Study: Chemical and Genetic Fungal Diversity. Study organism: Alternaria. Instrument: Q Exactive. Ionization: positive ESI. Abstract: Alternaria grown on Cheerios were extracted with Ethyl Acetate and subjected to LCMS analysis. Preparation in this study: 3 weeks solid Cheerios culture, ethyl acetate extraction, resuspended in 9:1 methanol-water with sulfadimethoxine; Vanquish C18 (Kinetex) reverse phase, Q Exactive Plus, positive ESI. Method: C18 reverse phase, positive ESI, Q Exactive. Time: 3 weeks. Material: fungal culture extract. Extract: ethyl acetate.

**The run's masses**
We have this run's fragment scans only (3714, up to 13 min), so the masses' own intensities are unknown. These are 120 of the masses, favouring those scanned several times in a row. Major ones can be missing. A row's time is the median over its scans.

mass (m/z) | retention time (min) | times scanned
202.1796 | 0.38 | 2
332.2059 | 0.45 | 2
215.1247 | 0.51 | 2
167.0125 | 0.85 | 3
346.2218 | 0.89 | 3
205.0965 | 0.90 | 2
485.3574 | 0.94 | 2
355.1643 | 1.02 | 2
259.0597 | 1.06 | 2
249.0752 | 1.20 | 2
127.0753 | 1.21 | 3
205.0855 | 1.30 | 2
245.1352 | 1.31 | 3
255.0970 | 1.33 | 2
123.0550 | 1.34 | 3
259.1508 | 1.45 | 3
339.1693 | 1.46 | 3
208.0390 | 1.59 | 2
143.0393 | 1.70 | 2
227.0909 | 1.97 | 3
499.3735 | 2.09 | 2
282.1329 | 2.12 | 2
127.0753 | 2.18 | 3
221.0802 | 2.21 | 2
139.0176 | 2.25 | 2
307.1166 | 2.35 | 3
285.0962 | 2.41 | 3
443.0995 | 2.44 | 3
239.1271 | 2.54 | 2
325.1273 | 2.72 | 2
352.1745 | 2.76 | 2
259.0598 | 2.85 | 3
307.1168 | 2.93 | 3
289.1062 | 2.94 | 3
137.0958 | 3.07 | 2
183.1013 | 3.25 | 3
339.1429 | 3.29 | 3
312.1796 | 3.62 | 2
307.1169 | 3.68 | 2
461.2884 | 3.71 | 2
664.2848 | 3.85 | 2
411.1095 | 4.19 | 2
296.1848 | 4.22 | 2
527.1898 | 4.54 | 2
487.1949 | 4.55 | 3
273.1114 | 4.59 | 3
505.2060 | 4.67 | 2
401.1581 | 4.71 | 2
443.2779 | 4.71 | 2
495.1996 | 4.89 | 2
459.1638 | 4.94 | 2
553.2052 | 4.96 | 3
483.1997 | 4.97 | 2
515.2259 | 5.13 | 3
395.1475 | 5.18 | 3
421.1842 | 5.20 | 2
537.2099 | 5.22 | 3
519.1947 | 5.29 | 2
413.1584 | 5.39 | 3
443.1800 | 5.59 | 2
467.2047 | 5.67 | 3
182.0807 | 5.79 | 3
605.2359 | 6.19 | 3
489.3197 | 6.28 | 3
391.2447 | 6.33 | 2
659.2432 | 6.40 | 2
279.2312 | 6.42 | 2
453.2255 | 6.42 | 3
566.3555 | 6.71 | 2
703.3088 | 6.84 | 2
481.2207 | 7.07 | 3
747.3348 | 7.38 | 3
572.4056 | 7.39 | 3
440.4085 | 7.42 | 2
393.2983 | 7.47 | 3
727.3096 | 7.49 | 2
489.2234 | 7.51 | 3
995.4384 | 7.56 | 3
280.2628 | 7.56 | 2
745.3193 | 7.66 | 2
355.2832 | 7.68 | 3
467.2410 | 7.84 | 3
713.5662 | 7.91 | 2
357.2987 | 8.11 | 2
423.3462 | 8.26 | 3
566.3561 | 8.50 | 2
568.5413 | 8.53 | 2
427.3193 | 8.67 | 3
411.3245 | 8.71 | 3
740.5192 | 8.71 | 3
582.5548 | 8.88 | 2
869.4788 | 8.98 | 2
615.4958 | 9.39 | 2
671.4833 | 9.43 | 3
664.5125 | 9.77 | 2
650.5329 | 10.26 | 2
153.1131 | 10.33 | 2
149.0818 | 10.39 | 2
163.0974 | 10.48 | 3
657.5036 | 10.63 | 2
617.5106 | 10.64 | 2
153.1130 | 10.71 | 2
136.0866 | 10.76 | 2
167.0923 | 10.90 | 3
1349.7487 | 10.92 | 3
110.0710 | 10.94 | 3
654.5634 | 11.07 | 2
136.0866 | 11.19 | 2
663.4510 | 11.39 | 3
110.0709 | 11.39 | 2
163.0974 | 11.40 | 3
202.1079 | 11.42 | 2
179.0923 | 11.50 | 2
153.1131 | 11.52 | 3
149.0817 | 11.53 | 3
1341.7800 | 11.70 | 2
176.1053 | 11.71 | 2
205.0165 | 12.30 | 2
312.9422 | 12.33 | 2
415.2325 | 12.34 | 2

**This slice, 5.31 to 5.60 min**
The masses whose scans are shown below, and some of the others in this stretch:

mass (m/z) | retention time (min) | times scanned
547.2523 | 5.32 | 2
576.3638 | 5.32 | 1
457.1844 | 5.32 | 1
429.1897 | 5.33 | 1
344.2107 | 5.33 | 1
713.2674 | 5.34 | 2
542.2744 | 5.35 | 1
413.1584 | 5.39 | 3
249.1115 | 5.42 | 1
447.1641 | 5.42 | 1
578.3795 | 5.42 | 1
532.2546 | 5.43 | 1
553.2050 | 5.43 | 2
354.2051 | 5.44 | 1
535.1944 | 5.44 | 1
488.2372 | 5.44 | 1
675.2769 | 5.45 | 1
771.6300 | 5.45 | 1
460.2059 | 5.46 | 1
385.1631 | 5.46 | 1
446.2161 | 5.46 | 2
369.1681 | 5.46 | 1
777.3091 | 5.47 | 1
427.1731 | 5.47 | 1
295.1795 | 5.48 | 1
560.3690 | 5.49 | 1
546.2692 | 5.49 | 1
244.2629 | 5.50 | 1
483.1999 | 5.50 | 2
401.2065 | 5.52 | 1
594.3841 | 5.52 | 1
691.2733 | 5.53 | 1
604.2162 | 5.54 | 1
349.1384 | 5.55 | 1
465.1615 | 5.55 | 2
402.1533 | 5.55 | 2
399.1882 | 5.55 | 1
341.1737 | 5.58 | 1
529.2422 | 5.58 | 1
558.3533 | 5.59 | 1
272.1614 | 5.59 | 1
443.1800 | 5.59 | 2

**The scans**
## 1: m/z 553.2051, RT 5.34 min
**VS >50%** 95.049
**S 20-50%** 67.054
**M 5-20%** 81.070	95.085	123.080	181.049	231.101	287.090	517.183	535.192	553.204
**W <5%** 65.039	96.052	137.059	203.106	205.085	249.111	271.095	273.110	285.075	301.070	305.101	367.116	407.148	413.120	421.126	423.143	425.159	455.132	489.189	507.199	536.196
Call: Ion formula C30H33O10+; adduct and structure open.
Peak formulas, by exact mass: 67.054 = C5H7+; 81.070 = C6H9+; 95.049 = C6H7O+; 95.085 = C7H11+; 123.080 = C8H11O+; 181.049 = C9H9O4+; 231.101 = C14H15O3+; 249.111 = C14H17O4+; 287.090 = C16H15O5+; 489.189 = C29H29O7+ (loss of CH2O2 + H2O); 517.183 = C30H29O8+ (loss of 2 H2O); 553.204 = precursor

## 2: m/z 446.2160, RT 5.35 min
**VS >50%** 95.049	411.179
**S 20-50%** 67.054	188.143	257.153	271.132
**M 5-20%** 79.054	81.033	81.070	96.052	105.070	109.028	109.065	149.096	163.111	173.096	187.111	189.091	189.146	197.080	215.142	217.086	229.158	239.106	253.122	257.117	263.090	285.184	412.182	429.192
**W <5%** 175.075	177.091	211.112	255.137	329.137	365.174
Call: Ion formula C24H32NO7+; adduct and structure open.
Peak formulas, by exact mass: 67.054 = C5H7+; 79.054 = C6H7+; 81.033 = C5H5O+; 81.070 = C6H9+; 95.049 = C6H7O+; 105.070 = C8H9+; 109.028 = C6H5O2+; 109.065 = C7H9O+; 149.096 = C10H13O+; 163.111 = C11H15O+; 173.096 = C12H13O+; 175.075 = C11H11O2+; 177.091 = C11H13O2+; 187.111 = C13H15O+; 188.143 = C13H18N+; 189.091 = C12H13O2+; 197.080 = C10H13O4+; 211.112 = C15H15O+; 215.142 = C15H19O+; 217.086 = C13H13O3+; 229.158 = C16H21O+; 239.106 = C16H15O2+; 253.122 = C17H17O2+; 255.137 = C17H19O2+; 257.117 = C16H17O3+; 257.153 = C17H21O2+; 263.090 = C14H15O5+; 271.132 = C17H19O3+; 285.184 = C19H25O2+; 329.137 = C19H21O5+; 365.174 = C23H25O4+; 411.179 = C24H27O6+ (loss of H2O + NH3)

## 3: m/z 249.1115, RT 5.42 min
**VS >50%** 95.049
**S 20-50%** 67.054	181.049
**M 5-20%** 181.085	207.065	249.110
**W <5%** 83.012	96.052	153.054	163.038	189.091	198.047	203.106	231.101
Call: Ion formula C14H17O4+; adduct and structure open.
Peak formulas, by exact mass: 67.054 = C5H7+; 95.049 = C6H7O+; 181.049 = C9H9O4+ (loss of C5H8); 181.085 = C10H13O3+ (loss of C4H4O); 207.065 = C11H11O4+ (loss of C3H6); 231.101 = C14H15O3+ (loss of H2O); 249.110 = precursor

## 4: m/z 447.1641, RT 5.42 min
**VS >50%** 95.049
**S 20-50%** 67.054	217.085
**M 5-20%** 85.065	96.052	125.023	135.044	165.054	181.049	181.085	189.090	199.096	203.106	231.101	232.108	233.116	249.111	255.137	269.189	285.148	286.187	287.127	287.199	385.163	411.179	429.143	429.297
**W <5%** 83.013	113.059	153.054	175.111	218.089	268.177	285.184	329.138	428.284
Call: C23H27O9+; most likely C23H26O9 as [M+H]+. No structure assigned.
Peak formulas, by exact mass: 67.054 = C5H7+; 85.065 = C5H9O+; 95.049 = C6H7O+; 113.059 = C6H9O2+; 125.023 = C6H5O3+; 135.044 = C8H7O2+; 153.054 = C8H9O3+; 165.054 = C9H9O3+; 175.111 = C12H15O+; 181.049 = C9H9O4+; 181.085 = C10H13O3+; 189.090 = C12H13O2+; 199.096 = C10H15O4+; 203.106 = C13H15O2+; 217.085 = C13H13O3+; 231.101 = C14H15O3+; 232.108 = C14H16O3+•; 233.116 = C14H17O3+; 249.111 = C14H17O4+; 255.137 = C17H19O2+; 269.189 = C19H25O+; 285.148 = C18H21O3+; 285.184 = C19H25O2+; 287.127 = C17H19O4+; 385.163 = C22H25O6+ (loss of CH2O3)

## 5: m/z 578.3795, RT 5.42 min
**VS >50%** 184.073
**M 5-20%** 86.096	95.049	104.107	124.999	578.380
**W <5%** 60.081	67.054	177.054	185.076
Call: C29H57NO8P+; most likely C29H56NO8P as [M+H]+. No structure assigned.
Peak formulas, by exact mass: 86.096 = C5H12N+; 95.049 = C6H7O+; 104.107 = C5H14NO+; 124.999 = C2H6O4P+; 184.073 = C5H15NO4P+; 578.380 = precursor

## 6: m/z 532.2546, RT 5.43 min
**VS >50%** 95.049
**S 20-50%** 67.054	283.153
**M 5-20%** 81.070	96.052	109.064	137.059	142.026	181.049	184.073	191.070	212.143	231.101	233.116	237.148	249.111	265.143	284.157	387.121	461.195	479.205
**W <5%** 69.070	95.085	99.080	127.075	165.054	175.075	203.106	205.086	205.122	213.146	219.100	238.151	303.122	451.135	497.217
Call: Fragments with one fitting formula: 109.064 C7H9O+, 95.049 C6H7O+, 81.070 C6H9+, 67.054 C5H7+.

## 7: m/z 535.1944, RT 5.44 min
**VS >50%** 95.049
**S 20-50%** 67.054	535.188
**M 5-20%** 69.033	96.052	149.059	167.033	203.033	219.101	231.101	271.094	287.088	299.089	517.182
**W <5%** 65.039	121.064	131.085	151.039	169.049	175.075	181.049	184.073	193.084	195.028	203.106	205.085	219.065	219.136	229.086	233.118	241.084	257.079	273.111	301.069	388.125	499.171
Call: Fragments with one fitting formula: 95.049 C6H7O+, 69.033 C4H5O+, 67.054 C5H7+.

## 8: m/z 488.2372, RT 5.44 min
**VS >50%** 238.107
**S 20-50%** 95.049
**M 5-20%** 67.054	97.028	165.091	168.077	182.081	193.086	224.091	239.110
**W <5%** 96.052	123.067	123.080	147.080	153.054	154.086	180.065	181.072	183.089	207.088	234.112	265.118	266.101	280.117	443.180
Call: Fragments with one fitting formula: 97.028 C5H5O2+, 95.049 C6H7O+, 67.054 C5H7+. Ranked ion formulas (unconfirmed): C25H34N3O7+, score 0.36.

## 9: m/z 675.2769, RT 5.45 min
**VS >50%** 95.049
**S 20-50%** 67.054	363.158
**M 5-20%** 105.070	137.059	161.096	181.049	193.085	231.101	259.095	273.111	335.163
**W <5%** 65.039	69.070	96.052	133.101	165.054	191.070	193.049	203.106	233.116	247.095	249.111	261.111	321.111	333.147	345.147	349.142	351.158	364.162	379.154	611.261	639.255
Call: Fragments with one fitting formula: 105.070 C8H9+, 95.049 C6H7O+, 67.054 C5H7+. Ranked ion formulas (unconfirmed): C38H43O11+, score 0.47.

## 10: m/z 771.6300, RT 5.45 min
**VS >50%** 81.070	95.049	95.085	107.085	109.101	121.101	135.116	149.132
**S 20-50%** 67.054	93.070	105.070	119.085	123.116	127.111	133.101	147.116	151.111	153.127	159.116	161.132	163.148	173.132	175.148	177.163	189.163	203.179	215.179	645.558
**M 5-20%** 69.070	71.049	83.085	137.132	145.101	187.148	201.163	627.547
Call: Fragments with one fitting formula: 173.132 C13H17+, 163.148 C12H19+, 161.132 C12H17+, 159.116 C12H15+, 153.127 C10H17O+, 151.111 C10H15O+, 149.132 C11H17+, 147.116 C11H15+, 145.101 C11H13+, 137.132 C10H17+, 135.116 C10H15+, 133.101 C10H13+, 127.111 C8H15O+, 123.116 C9H15+, 121.101 C9H13+, 119.085 C9H11+, 109.101 C8H13+, 107.085 C8H11+, 105.070 C8H9+, 95.085 C7H11+, 95.049 C6H7O+, 93.070 C7H9+, 83.085 C6H11+, 81.070 C6H9+, 71.049 C4H7O+, 69.070 C5H9+, 67.054 C5H7+.

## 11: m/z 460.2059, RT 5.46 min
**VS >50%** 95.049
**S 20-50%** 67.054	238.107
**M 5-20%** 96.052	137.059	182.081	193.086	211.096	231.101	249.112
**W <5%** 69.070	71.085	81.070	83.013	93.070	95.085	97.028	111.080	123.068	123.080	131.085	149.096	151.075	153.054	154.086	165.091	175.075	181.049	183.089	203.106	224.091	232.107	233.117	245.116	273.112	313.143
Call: Best ion formula, uncertain: C23H30N3O7+. This ion alone may not settle the call.
Peak formulas, by exact mass: 67.054 = C5H7+; 95.049 = C6H7O+; 137.059 = C8H9O2+; 165.091 = C10H13O2+; 181.049 = C9H9O4+; 182.081 = C9H12NO3+; 193.086 = C11H13O3+; 203.106 = C13H15O2+; 211.096 = C11H15O4+; 224.091 = C11H14NO4+; 231.101 = C14H15O3+; 233.117 = C14H17O3+; 238.107 = C12H16NO4+; 249.112 = C14H17O4+

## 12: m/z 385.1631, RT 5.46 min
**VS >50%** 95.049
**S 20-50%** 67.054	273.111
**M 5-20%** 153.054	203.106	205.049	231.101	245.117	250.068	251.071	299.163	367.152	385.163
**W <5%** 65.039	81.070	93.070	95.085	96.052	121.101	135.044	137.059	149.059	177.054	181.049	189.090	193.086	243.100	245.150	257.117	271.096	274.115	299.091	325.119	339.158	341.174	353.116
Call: Ion formula C22H25O6+; adduct and structure open.
Peak formulas, by exact mass: 67.054 = C5H7+; 95.049 = C6H7O+; 153.054 = C8H9O3+; 177.054 = C10H9O3+; 181.049 = C9H9O4+; 193.086 = C11H13O3+; 203.106 = C13H15O2+; 205.049 = C11H9O4+; 231.101 = C14H15O3+; 245.117 = C15H17O3+; 273.111 = C16H17O4+; 299.163 = C19H23O3+ (loss of C3H2O3); 367.152 = C22H23O5+ (loss of H2O); 385.163 = precursor

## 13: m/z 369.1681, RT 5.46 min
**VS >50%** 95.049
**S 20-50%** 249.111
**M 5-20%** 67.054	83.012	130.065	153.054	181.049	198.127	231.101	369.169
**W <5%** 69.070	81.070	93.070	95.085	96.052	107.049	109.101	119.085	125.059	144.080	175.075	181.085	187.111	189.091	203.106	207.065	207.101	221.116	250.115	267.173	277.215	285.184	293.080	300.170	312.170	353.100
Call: Ranked ion formulas (unconfirmed): C22H25O5+, score 0.63. Under C22H25O5+: fragment formulas: 285.184 C19H25O2+, 249.111 C14H17O4+, 231.101 C14H15O3+, 207.101 C12H15O3+, 203.106 C13H15O2+, 181.049 C9H9O4+, 153.054 C8H9O3+, 95.049 C6H7O+, 83.012 C4H3O2+, 67.054 C5H7+.

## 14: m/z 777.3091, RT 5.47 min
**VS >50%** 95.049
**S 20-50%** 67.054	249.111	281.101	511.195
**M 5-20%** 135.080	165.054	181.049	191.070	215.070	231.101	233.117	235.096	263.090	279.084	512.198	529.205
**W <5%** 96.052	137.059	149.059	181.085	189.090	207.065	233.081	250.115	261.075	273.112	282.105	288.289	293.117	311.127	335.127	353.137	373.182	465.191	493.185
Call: C42H49O14+; most likely C42H48O14 as [M+H]+. No structure assigned.
Peak formulas, by exact mass: 67.054 = C5H7+; 95.049 = C6H7O+; 135.080 = C9H11O+; 165.054 = C9H9O3+; 181.049 = C9H9O4+; 191.070 = C11H11O3+; 207.065 = C11H11O4+; 215.070 = C13H11O3+; 231.101 = C14H15O3+; 233.081 = C13H13O4+; 233.117 = C14H17O3+; 235.096 = C13H15O4+; 249.111 = C14H17O4+; 261.075 = C14H13O5+; 263.090 = C14H15O5+; 281.101 = C14H17O6+; 511.195 = C28H31O9+; 529.205 = C28H33O10+

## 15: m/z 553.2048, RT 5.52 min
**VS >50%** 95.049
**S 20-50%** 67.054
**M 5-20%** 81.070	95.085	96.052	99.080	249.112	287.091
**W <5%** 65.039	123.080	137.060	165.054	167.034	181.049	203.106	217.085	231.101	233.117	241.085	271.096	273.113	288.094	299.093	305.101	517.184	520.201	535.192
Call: C30H33O10+; most likely C30H32O10 as [M+H]+. No structure assigned.
Peak formulas, by exact mass: 67.054 = C5H7+; 81.070 = C6H9+; 95.049 = C6H7O+; 95.085 = C7H11+; 99.080 = C6H11O+; 137.060 = C8H9O2+; 181.049 = C9H9O4+; 231.101 = C14H15O3+; 249.112 = C14H17O4+; 271.096 = C16H15O4+; 287.091 = C16H15O5+

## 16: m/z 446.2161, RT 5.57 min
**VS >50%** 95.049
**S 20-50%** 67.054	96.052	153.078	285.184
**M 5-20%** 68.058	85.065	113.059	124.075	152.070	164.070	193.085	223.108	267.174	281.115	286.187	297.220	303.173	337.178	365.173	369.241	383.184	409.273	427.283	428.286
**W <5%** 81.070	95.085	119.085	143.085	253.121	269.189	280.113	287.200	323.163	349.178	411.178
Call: Ion formula C24H32NO7+; adduct and structure open.
Peak formulas, by exact mass: 67.054 = C5H7+; 85.065 = C5H9O+; 95.049 = C6H7O+; 95.085 = C7H11+; 113.059 = C6H9O2+; 143.085 = C11H11+; 152.070 = C8H10NO2+; 153.078 = C8H11NO2+•; 164.070 = C9H10NO2+; 193.085 = C11H13O3+; 253.121 = C17H17O2+; 267.174 = C19H23O+; 269.189 = C19H25O+; 281.115 = C18H17O3+; 285.184 = C19H25O2+; 297.220 = C21H29O+; 303.173 = C22H23O+; 337.178 = C22H25O3+; 349.178 = C23H25O3+; 365.173 = C23H25O4+; 383.184 = C23H27O5+ (loss of CH5NO2); 411.178 = C24H27O6+ (loss of H2O + NH3)

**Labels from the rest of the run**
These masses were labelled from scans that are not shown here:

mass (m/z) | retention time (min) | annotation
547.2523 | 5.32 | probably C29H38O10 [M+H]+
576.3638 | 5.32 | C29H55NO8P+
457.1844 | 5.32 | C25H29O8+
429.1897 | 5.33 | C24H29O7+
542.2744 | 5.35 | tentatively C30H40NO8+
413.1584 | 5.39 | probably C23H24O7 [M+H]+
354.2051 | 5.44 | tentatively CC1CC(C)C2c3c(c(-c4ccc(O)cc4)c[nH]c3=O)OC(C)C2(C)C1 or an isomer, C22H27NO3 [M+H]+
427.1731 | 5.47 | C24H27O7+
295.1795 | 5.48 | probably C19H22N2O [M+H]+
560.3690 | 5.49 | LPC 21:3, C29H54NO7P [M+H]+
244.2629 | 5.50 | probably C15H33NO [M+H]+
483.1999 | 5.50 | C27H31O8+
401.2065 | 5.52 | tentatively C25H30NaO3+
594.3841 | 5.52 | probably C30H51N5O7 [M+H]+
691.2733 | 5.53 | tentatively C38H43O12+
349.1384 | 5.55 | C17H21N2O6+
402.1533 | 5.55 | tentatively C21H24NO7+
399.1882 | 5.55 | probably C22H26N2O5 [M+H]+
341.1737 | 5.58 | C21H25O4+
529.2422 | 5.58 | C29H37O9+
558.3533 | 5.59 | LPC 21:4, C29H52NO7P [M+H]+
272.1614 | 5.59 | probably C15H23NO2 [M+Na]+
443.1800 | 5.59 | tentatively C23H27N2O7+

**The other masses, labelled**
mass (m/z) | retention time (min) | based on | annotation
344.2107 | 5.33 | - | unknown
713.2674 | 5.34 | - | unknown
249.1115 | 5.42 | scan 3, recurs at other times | C14H17O4+ (perhaps background, or a peak's tail)
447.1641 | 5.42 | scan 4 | probably C23H26O9 [M+H]+
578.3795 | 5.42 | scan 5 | probably C29H56NO8P [M+H]+
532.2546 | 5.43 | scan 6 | unknown
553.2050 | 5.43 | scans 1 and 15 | probably C30H32O10 [M+H]+
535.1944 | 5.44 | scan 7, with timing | probably [M+H-H2O]+ of the molecule that gives 553.2050 (C30H32O10)
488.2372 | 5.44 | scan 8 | unknown
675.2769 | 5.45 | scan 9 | unknown
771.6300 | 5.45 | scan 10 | unknown
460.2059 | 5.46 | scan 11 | tentatively C23H30N3O7+
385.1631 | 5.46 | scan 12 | C22H25O6+
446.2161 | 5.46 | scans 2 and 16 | C24H32NO7+
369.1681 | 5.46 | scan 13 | unknown
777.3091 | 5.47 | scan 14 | probably C42H48O14 [M+H]+
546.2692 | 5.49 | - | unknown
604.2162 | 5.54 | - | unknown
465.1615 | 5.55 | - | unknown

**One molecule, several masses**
- At 5.43 min, 2 masses probably come from one molecule, C30H32O10: 553.2050 [M+H]+ and 535.1944 [M+H-H2O]+.